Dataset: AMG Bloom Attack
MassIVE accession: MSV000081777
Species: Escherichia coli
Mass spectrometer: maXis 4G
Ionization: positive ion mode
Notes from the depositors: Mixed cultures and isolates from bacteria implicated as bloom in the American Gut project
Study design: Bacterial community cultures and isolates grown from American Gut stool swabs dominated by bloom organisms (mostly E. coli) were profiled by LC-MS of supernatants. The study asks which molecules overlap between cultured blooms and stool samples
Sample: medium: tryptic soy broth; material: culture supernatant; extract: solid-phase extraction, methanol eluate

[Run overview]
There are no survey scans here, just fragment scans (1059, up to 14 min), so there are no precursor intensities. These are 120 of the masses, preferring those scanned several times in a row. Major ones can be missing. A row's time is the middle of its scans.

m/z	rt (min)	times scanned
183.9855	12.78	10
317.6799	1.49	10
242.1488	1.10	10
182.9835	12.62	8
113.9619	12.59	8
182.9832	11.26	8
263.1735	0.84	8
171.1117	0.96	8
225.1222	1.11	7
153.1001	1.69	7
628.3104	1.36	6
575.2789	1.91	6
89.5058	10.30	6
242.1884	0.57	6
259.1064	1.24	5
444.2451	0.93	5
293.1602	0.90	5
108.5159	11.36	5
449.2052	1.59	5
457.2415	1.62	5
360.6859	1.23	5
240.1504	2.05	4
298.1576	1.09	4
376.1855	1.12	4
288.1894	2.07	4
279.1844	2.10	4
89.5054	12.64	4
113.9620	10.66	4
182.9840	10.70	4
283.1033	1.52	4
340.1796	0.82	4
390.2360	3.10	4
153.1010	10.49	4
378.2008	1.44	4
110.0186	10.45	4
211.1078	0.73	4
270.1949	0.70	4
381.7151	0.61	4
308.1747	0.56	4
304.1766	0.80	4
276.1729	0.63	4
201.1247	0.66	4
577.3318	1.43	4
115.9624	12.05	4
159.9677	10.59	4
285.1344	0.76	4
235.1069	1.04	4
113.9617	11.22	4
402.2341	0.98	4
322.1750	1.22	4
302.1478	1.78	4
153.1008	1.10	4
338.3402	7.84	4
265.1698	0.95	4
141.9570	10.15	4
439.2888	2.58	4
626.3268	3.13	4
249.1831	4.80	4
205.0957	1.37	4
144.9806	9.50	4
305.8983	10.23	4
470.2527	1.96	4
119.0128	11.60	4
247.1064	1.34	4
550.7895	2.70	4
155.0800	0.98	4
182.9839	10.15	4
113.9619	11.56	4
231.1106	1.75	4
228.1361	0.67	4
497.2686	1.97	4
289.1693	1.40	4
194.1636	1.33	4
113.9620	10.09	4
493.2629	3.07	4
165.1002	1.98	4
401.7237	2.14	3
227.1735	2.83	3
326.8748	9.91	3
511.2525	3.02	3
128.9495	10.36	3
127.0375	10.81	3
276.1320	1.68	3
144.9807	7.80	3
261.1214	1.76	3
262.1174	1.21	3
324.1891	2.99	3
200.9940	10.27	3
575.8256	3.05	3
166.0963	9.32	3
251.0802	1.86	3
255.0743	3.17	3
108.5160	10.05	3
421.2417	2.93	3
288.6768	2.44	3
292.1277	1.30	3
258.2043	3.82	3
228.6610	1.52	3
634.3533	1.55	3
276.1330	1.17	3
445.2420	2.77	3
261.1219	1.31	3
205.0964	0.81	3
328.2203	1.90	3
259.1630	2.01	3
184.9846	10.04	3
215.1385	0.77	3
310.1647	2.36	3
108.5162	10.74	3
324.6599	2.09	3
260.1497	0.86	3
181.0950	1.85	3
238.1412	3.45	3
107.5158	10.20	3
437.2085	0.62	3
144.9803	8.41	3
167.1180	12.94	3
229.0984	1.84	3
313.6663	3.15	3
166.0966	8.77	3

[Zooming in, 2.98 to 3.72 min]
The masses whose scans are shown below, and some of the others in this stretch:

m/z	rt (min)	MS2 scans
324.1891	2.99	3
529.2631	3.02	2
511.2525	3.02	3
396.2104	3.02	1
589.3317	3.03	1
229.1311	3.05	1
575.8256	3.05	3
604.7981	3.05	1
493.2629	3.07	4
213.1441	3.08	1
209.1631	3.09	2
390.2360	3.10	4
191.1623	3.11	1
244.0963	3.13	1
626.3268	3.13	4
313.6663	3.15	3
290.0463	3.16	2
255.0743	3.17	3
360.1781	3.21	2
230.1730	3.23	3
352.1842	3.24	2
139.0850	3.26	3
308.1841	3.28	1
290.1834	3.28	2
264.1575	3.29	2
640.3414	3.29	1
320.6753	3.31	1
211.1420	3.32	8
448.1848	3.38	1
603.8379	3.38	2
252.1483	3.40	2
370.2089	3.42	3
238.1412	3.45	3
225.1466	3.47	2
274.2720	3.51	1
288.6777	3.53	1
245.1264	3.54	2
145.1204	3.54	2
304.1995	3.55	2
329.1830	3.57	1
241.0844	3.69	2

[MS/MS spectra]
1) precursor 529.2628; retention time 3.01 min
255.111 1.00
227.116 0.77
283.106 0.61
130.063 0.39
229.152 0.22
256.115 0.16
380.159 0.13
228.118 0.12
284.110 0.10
Best ion formula, uncertain: C27H37N4O7+. This ion alone may not settle the call. (p = 0.73).
Annotated peaks: m/z 227.116 C14H15N2O+; m/z 229.152 C11H21N2O3+; m/z 255.111 C15H15N2O2+; m/z 283.106 C16H15N2O3+; m/z 380.159 C21H22N3O4+

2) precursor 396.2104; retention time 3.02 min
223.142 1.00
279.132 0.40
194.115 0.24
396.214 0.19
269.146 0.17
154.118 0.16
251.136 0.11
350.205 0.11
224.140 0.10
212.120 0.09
Ion C19H30N3O6+, likely [M+H]+ of C19H29N3O6; structure open. (p = 0.74). Likely class: Carboxylic acids and derivatives.
Annotated peaks: m/z 223.142 C12H19N2O2+; m/z 224.140 C11H18N3O2+; m/z 279.132 C14H19N2O4+; m/z 350.205 C18H28N3O4+ (CH2O2 lost); m/z 396.214 precursor

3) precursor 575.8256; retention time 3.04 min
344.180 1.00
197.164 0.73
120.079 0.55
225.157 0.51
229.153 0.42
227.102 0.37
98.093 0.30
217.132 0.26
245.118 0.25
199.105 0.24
No confident formula. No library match.

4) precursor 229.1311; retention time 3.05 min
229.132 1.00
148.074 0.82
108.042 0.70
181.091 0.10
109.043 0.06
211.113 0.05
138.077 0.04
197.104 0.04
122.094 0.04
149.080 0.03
Best ion formula, uncertain: C14H17N2O+. A better scan would help confirm this. (p = 0.79).
Annotated peaks: m/z 148.074 C9H10NO+ (C5H7N lost); m/z 229.132 precursor

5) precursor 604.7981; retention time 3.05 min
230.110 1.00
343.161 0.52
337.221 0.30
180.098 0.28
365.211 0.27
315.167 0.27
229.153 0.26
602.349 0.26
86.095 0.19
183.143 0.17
By mass alone: 86.095 C5H12N+. Commonly read as 86.095 (leucine or isoleucine immonium), though other structures fit. No confident formula. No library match.

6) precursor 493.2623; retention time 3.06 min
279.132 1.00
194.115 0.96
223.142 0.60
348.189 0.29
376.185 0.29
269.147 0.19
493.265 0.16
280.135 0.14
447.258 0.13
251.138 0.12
Ion C24H37N4O7+, likely [M+H]+ of C24H36N4O7; structure open. (p = 0.87).
Annotated peaks: m/z 251.138 C13H19N2O3+; m/z 348.189 C18H26N3O4+; m/z 376.185 C19H26N3O5+; m/z 447.258 C23H35N4O5+ (CH2O2 lost); m/z 493.265 precursor

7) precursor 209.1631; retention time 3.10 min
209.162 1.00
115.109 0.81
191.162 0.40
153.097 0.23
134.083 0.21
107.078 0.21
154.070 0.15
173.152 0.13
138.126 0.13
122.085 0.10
Ion formula C12H21N2O+; adduct and structure open. A better scan would help confirm this. Much of the strong signal is not assigned to this ion.

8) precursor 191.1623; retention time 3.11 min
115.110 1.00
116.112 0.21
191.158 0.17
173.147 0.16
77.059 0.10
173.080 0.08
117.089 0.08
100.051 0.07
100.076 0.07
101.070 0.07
Ion C10H23O3+, likely [M+H]+ of C10H22O3; structure open. (p = 0.80). Likely class: Organooxygen compounds. A better scan would help confirm this.
Annotated peaks: m/z 77.059 C3H9O2+; m/z 115.110 C7H15O+ (C3H8O2 lost)

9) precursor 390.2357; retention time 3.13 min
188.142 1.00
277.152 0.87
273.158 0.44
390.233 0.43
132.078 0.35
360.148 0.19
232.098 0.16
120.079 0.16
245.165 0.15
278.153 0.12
Best ion formula, uncertain: C21H32N3O4+. (p = 0.78).
Annotated peaks: m/z 120.079 C8H10N+; m/z 188.142 C13H18N+; m/z 232.098 C13H14NO3+; m/z 245.165 C15H21N2O+; m/z 273.158 C16H21N2O2+; m/z 277.152 C15H21N2O3+; m/z 390.233 precursor

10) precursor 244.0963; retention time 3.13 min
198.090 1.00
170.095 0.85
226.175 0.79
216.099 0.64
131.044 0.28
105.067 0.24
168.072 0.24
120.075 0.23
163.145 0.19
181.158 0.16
Best ion formula, uncertain: C14H14NO3+. Much of the strong signal is not assigned to this ion.

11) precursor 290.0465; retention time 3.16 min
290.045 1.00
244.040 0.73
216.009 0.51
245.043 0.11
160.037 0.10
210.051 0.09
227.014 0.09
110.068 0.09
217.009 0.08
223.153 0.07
Ion formula C14H12NO4S+; adduct and structure open. A better scan would help confirm this.

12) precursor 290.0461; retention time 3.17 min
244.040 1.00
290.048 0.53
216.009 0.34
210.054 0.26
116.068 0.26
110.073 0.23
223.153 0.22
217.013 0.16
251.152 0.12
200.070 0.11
Ion C14H12NO4S+, likely [M+H]+ of C14H11NO4S; structure open. A better scan would help confirm this. (p = 0.86).
Annotated peaks: m/z 200.070 C12H10NO2+ (C2H2O2S lost); m/z 210.054 C13H8NO2+ (CH4O2S lost); m/z 216.009 C11H6NO2S+ (C3H6O2 lost); m/z 244.040 C13H10NO2S+ (CH2O2 lost); m/z 290.048 precursor

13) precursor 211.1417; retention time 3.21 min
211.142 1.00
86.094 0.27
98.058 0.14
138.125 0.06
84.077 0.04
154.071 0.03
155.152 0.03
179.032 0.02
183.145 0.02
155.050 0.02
By mass alone: 155.152 C9H19N2+. No confident formula. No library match.

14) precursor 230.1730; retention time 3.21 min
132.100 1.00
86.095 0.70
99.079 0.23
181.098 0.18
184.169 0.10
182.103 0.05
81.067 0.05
Ion C12H24NO3+, likely [M+H]+ of C12H23NO3; structure open. (p = 0.92). Likely class: Carboxylic acids and derivatives. A better scan would help confirm this.
Annotated peaks: m/z 99.079 C6H11O+; m/z 132.100 C6H14NO2+ (C6H10O lost); m/z 184.169 C11H22NO+ (CH2O2 lost)

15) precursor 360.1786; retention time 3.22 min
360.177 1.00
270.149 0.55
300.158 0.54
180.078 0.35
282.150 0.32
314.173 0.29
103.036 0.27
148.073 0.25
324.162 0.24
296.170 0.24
Best ion formula, uncertain: C20H26NO5+. A better scan would help confirm this. (p = 0.80).
Annotated peaks: m/z 270.149 C17H20NO2+ (C3H6O3 lost); m/z 282.150 C18H20NO2+ (C2H6O3 lost); m/z 300.158 C18H22NO3+ (C2H4O2 lost); m/z 314.173 C19H24NO3+ (CH2O2 lost); m/z 324.162 C20H22NO3+ (2 H2O lost); m/z 360.177 precursor

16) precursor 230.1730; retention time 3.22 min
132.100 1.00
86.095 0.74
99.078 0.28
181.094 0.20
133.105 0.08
Ion C12H24NO3+, likely [M+H]+ of C12H23NO3; structure open. (p = 0.91). Likely class: Carboxylic acids and derivatives. A better scan would help confirm this.
Annotated peaks: m/z 86.095 C5H12N+; m/z 132.100 C6H14NO2+ (C6H10O lost)

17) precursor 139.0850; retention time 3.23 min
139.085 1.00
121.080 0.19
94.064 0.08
Ion formula C7H11N2O+; adduct and structure open. A better scan would help confirm this.

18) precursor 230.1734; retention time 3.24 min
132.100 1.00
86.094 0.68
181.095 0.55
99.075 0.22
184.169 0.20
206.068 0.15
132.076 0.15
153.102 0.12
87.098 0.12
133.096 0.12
Ion formula C12H24NO3+; adduct and structure open. A better scan would help confirm this. Much of the strong signal is not assigned to this ion.

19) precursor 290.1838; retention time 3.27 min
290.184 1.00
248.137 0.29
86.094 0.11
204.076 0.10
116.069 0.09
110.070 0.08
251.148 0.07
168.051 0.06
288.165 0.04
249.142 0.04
Best ion formula, uncertain: C16H24N3O2+. A better scan would help confirm this. (p = 0.72).
Annotated peaks: m/z 110.070 C5H8N3+; m/z 116.069 C5H10NO2+; m/z 204.076 C10H10N3O2+ (C6H14 lost); m/z 248.137 C13H18N3O2+ (C3H6 lost); m/z 290.184 precursor

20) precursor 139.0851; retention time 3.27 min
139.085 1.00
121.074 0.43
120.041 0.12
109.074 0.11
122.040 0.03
Ion C7H11N2O+, likely [M+H]+ of C7H10N2O; structure open. A better scan would help confirm this. (p = 0.80).
Annotated peaks: m/z 109.074 C6H9N2+ (CH2O lost); m/z 121.074 C7H9N2+ (H2O lost); m/z 139.085 precursor

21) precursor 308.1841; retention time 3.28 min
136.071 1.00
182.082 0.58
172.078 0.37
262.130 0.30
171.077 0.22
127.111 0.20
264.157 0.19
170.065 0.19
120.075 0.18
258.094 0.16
Tentatively Tyr-C8:0, CCCCCCCC(=O)NC(Cc1ccc(O)cc1)C(=O)O or a related isomer (C17H25NO4, [M+H]+).

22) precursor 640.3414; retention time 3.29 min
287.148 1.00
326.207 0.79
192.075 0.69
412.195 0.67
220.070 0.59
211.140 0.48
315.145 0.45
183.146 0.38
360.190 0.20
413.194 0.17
Ion C32H46N7O7+, likely [M+H]+ of C32H45N7O7; structure open. (p = 0.80). Likely class: Carboxylic acids and derivatives.
Annotated peaks: m/z 211.140 C6H19N4O4+; m/z 220.070 C10H10N3O3+

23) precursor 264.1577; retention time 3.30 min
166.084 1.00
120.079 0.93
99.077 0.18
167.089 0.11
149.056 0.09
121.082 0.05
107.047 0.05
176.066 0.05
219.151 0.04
Tentatively Phe-C6:0, CCCCCC(=O)NC(Cc1ccccc1)C(=O)O or a related isomer (C15H21NO3, [M+H]+). (p = 0.53). Likely class: Carboxylic acids and derivatives. A better scan would help confirm this.
Annotated peaks: m/z 107.047 C7H7O+; m/z 166.084 C9H12NO2+ (C6H10O lost)
Possible structures for C15H21NO3 [M+H]+ (probability): Phe-C6:0, CCCCCC(=O)NC(Cc1ccccc1)C(=O)O 0.39; 2-(4-methylpentanoylamino)-3-phenylpropanoic acid, CC(C)CCC(=O)NC(Cc1ccccc1)C(=O)O 0.15; something else 0.46

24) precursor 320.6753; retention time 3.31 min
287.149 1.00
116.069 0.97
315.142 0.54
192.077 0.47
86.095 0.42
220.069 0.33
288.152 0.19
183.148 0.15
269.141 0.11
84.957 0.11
By mass alone: 116.069 C5H10NO2+, 86.095 C5H12N+. Commonly read as 86.095 (leucine or isoleucine immonium), though other structures fit. No confident formula. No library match.

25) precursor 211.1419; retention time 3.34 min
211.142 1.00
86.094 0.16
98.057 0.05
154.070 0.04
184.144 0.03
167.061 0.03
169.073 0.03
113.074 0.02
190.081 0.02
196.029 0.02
Ion formula C11H19N2O2+; adduct and structure open. A better scan would help confirm this.

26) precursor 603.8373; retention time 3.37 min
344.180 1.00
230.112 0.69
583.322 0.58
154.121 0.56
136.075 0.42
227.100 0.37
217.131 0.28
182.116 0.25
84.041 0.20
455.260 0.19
No confident formula. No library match.

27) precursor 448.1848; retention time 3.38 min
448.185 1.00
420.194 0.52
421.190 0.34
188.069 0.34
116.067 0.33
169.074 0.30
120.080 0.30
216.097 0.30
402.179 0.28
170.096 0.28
Best ion formula, uncertain: C25H26N3O5+. A better scan would help confirm this. (p = 0.80).
Annotated peaks: m/z 120.080 C8H10N+; m/z 170.096 C12H12N+; m/z 188.069 C11H10NO2+; m/z 216.097 C8H14N3O4+; m/z 402.179 C24H24N3O3+ (CH2O2 lost); m/z 420.194 C24H26N3O4+ (CO lost); m/z 448.185 precursor

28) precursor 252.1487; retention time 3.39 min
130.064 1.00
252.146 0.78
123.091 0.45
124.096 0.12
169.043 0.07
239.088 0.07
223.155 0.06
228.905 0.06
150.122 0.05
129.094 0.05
Ranked ion formulas (unconfirmed): C16H18N3+ 0.24. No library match.

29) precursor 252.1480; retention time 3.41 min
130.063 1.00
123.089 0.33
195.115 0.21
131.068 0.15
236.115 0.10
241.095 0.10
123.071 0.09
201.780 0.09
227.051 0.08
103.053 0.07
Best ion formula, uncertain: C16H18N3+. A better scan would help confirm this. Much of the strong signal is not assigned to this ion.

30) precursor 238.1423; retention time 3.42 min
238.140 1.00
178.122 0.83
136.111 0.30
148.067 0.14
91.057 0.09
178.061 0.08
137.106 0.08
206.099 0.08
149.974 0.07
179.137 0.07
Mass differences fit C2H4O2 to 178.122. Ranked ion formulas (unconfirmed): C13H20NO3+ 0.12. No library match.

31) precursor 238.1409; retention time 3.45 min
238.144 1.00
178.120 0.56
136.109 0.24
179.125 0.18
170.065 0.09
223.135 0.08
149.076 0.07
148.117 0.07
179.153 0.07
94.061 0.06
Mass differences fit C2H4O2 to 178.120. No confident formula. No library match.

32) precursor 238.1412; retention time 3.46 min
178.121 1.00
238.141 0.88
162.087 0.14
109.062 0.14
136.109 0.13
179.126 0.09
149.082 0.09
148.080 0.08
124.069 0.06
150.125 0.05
Ion C13H20NO3+, likely [M+H]+ of C13H19NO3; structure open. A better scan would help confirm this. (p = 0.82).
Annotated peaks: m/z 178.121 C11H16NO+ (C2H4O2 lost); m/z 238.141 precursor

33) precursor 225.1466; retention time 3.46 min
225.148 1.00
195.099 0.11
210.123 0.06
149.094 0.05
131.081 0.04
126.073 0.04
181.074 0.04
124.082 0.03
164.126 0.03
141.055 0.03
Best ion formula, uncertain: C13H21O3+. Possibly formed in the source.

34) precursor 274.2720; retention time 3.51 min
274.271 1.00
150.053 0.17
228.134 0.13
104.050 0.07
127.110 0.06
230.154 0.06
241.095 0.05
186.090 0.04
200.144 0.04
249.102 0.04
Best ion formula, uncertain: C16H36NO2+. A better scan would help confirm this.

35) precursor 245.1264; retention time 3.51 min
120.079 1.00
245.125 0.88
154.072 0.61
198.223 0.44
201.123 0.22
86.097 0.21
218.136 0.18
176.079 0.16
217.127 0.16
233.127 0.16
Best ion formula, uncertain: C14H17N2O2+. A better scan would help confirm this. Much of the strong signal is not assigned to this ion.

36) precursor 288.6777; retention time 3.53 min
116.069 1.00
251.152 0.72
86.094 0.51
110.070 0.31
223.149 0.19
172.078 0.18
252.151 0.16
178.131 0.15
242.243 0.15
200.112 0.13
No confident formula. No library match.

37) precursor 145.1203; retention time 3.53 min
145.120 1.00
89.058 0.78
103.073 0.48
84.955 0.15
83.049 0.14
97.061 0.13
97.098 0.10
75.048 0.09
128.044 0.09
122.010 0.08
Mass differences fit C3H6 to 103.073, C4H8 to 89.058. No confident formula. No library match.

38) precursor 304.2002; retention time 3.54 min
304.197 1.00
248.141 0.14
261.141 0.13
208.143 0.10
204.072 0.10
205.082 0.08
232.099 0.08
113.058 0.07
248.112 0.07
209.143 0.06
No confident formula. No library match.

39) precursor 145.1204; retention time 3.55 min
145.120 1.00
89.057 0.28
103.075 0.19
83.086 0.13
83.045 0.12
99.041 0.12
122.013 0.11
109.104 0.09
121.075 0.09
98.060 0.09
Mass differences fit C4H8 to 89.057. No confident formula. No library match.

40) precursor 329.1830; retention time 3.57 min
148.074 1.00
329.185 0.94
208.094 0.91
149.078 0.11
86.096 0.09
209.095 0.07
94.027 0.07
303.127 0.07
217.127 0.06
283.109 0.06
Best ion formula, uncertain: C19H25N2O3+. A better scan would help confirm this. Much of the strong signal is not assigned to this ion.

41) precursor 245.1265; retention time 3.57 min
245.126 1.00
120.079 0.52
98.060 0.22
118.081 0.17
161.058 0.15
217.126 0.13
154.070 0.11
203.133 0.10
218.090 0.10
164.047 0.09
Best ion formula, uncertain: C14H17N2O2+. A better scan would help confirm this.

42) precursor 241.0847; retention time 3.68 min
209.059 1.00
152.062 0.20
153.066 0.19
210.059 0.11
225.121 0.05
Ion C15H13O3+, likely [M+H]+ of C15H12O3; structure open. A better scan would help confirm this. (p = 0.91).
Annotated peaks: m/z 209.059 C14H9O2+ (CH4O lost)
Possible structures for C15H12O3 [M+H]+ (probability): Methyl 2-benzoylbenzoate, COC(=O)c1ccccc1C(=O)c1ccccc1 0.28; something else 0.72

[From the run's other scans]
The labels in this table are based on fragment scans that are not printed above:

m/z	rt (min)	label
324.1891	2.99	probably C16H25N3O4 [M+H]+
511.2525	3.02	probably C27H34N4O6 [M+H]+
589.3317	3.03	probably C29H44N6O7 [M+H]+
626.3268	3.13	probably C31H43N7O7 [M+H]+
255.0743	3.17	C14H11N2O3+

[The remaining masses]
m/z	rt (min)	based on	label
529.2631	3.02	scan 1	tentatively C27H37N4O7+
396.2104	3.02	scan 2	probably C19H29N3O6 [M+H]+
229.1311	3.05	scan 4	tentatively C14H17N2O+
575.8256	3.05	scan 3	unknown
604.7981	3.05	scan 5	unknown
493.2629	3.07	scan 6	probably C24H36N4O7 [M+H]+
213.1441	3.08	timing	probably [M+Na]+ of the molecule that gives 191.1623 (C10H22O3)
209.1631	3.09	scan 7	probably C12H21N2O+ (the spectrum may be mixed)
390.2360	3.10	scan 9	tentatively C21H32N3O4+
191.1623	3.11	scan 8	probably C10H22O3 [M+H]+
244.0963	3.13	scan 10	tentatively C14H14NO3+ (the spectrum may be mixed)
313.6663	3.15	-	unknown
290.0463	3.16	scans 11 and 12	probably C14H11NO4S [M+H]+
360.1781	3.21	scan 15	tentatively C20H26NO5+
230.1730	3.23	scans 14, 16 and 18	probably C12H23NO3 [M+H]+
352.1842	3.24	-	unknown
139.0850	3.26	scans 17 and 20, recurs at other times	probably C7H10N2O [M+H]+ (perhaps background, or a peak's tail)
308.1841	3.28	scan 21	tentatively Tyr-C8:0 or an isomer, C17H25NO4 [M+H]+
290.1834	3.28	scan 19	tentatively C16H24N3O2+
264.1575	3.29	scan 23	tentatively Phe-C6:0 or an isomer, C15H21NO3 [M+H]+
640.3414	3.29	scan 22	probably C32H45N7O7 [M+H]+
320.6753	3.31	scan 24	unknown
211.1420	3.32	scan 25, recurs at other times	probably C11H19N2O2+ (perhaps background, or a peak's tail)
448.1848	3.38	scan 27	tentatively C25H26N3O5+
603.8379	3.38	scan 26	unknown
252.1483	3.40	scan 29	tentatively C16H18N3+ (the spectrum may be mixed)
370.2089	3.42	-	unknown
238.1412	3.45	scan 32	probably C13H19NO3 [M+H]+
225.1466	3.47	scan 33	tentatively C13H21O3+
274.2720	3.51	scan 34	tentatively C16H36NO2+
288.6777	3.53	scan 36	unknown
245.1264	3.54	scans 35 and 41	tentatively C14H17N2O2+ (the spectrum may be mixed)
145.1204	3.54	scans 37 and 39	unknown
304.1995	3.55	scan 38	unknown
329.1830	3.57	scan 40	tentatively C19H25N2O3+ (the spectrum may be mixed)
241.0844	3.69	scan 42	probably C15H12O3 [M+H]+

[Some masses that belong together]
- At 3.11 min, 2 masses probably come from one molecule, C10H22O3: 191.1623 [M+H]+ and 213.1441 [M+Na]+.